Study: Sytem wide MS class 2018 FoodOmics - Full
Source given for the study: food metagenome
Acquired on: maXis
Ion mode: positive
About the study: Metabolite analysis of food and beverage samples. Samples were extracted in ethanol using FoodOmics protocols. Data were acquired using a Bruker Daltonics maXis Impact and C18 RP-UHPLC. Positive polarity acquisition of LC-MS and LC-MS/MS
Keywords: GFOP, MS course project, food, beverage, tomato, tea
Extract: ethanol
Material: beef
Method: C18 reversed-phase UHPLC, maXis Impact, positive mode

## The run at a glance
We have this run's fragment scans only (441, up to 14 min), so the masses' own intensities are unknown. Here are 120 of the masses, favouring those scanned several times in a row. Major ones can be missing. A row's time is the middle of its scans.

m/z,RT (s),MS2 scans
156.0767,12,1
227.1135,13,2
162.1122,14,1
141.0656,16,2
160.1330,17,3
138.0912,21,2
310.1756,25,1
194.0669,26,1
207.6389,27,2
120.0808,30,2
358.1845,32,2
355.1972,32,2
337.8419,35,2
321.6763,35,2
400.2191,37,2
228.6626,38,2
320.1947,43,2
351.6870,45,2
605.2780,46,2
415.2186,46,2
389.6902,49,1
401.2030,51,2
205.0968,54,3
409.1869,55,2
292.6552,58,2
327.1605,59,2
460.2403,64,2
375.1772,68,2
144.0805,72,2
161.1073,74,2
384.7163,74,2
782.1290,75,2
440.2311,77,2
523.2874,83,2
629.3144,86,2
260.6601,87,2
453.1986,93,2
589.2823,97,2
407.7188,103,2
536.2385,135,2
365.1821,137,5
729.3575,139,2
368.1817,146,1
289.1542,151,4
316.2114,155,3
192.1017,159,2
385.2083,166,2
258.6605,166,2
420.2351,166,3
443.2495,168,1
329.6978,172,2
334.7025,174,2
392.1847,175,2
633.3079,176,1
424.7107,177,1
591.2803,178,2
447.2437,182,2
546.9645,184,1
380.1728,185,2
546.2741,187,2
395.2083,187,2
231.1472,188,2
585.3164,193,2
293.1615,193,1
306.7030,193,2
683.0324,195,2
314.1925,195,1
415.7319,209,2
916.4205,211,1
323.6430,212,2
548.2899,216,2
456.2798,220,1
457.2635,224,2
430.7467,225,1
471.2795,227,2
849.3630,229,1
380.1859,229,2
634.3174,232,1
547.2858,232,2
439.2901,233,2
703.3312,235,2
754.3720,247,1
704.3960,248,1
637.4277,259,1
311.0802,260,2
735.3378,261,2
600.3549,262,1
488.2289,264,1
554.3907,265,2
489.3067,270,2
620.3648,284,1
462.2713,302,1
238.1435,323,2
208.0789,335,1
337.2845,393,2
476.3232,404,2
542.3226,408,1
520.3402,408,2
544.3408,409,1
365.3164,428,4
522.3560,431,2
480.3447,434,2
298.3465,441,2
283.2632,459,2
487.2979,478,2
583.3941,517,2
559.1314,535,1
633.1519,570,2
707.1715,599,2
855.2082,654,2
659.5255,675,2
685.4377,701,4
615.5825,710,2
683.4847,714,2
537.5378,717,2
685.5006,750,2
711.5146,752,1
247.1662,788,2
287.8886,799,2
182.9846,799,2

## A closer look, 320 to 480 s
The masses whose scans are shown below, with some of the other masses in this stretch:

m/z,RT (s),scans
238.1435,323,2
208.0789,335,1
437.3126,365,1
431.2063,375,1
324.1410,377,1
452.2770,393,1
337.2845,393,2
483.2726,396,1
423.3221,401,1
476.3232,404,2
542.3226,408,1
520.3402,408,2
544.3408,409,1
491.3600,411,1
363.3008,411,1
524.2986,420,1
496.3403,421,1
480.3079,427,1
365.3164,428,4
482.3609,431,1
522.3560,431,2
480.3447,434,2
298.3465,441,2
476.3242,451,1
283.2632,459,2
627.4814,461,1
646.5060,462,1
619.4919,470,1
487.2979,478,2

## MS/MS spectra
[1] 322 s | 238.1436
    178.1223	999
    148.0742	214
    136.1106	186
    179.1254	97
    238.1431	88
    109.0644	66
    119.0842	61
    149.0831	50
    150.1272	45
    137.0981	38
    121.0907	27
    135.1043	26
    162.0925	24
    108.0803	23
Likely formula C13H19NO3 ([M+H]+, ion C13H20NO3+). A better scan would help confirm this.

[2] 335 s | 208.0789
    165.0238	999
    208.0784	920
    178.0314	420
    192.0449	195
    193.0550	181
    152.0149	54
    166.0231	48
Likely formula C11H13NOS ([M+H]+, ion C11H14NOS+).

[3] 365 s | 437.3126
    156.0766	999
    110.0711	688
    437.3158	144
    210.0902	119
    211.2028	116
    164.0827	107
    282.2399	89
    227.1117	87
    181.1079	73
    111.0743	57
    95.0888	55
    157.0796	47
Likely formula C23H40N4O4 ([M+H]+, ion C23H41N4O4+).
Candidates for C23H40N4O4 [M+H]+, with the chance of each: CCCCCCCCCCCCCC(=O)NCCC(=O)NC(Cc1cnc[nH]1)C(=O)O (in silico) (0.22); something else (0.78)

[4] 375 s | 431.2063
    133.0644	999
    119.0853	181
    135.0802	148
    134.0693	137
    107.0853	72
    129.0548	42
Ion formula probably C24H31O7+.

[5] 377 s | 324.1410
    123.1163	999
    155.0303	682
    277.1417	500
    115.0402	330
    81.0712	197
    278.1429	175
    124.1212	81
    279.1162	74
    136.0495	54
Likely formula C14H23NO6 ([M+Na]+, ion C14H23NNaO6+).

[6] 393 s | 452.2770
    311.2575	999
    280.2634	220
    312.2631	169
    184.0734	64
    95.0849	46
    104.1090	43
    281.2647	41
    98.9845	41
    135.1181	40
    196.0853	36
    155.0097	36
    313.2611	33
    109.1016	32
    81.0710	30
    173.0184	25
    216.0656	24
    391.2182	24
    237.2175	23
The ion is C21H43NO7P+.

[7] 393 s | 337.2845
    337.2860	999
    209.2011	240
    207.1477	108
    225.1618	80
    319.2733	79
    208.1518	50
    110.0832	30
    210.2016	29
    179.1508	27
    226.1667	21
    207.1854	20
The ion is C20H37N2O2+.

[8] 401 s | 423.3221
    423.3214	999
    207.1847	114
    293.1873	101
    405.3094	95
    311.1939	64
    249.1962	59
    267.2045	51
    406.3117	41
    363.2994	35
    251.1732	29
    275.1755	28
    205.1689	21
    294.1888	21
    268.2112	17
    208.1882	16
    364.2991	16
Ion formula probably C24H43N2O4+.

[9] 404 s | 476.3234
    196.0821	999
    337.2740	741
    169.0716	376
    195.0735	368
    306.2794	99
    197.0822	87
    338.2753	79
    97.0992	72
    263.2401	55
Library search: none. Candidate ion formulas, none certain: C24H46NO8+, score 0.20.

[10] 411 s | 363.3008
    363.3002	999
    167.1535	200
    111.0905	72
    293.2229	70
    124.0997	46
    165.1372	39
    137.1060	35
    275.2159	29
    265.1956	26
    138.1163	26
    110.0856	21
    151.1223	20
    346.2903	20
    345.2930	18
Ion formula probably C22H39N2O2+. Another ion of the same compound would help confirm this.

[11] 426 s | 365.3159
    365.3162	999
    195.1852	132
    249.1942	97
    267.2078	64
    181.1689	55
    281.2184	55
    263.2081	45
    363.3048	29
The ion is C22H41N2O2+. A better scan would help confirm this.

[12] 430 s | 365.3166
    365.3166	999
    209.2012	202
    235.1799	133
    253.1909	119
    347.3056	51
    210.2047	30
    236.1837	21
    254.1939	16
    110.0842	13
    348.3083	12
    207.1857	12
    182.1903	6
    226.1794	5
The ion is C22H41N2O2+.

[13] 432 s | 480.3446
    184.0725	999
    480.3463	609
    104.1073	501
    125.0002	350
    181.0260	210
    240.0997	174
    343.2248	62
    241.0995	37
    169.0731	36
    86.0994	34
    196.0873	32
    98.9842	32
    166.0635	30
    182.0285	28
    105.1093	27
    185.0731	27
Likely formula C24H50NO6P ([M+H]+, ion C24H51NO6P+).

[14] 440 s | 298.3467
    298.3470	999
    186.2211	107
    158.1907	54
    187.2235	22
The ion is C20H44N+.

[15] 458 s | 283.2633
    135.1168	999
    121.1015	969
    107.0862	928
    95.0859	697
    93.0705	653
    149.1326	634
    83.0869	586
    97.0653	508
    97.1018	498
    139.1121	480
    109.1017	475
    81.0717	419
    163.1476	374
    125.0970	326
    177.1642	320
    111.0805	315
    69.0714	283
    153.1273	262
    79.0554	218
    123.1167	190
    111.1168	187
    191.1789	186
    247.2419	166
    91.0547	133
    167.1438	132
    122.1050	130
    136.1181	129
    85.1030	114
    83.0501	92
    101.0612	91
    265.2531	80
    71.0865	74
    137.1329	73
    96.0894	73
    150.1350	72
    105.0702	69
Likely formula C18H34O2 ([M+H]+, ion C18H35O2+).

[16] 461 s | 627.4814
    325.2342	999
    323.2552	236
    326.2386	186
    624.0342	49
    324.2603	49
Ion formula probably C34H68NaO8+.

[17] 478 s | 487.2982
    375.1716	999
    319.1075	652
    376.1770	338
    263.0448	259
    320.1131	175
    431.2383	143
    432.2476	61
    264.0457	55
Ion formula probably C29H44O4P+. A better scan would help confirm this.

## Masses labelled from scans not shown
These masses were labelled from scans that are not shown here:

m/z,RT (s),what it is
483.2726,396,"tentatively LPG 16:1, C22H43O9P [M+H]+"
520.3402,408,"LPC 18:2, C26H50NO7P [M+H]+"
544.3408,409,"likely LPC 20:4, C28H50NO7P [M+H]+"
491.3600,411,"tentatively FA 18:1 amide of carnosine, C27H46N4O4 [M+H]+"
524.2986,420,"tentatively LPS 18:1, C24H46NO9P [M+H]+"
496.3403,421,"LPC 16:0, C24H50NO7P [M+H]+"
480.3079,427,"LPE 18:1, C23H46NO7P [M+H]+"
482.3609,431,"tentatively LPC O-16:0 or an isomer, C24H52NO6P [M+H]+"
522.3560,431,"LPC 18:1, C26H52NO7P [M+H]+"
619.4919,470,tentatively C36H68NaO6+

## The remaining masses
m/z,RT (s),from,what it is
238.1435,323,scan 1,probably C13H19NO3 [M+H]+
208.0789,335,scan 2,probably C11H13NOS [M+H]+
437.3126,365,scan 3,probably C23H40N4O4 [M+H]+
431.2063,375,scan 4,tentatively C24H31O7+
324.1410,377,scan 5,probably C14H23NO6 [M+Na]+
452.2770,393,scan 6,C21H43NO7P+
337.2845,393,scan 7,C20H37N2O2+
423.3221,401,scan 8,tentatively C24H43N2O4+
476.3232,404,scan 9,unlabelled
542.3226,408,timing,probably [M+Na]+ of the molecule that gives 520.3402 (LPC 18:2)
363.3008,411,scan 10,tentatively C22H39N2O2+
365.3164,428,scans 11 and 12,probably C22H41N2O2+
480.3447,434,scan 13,probably C24H50NO6P [M+H]+
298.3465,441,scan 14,C20H44N+
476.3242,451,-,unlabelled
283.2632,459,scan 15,probably C18H34O2 [M+H]+
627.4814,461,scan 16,tentatively C34H68NaO8+
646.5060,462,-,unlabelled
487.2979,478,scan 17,tentatively C29H44O4P+

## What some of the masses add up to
- At 408 s, 2 masses probably come from one molecule, LPC 18:2 (C26H50NO7P): 520.3402 [M+H]+ and 542.3226 [M+Na]+.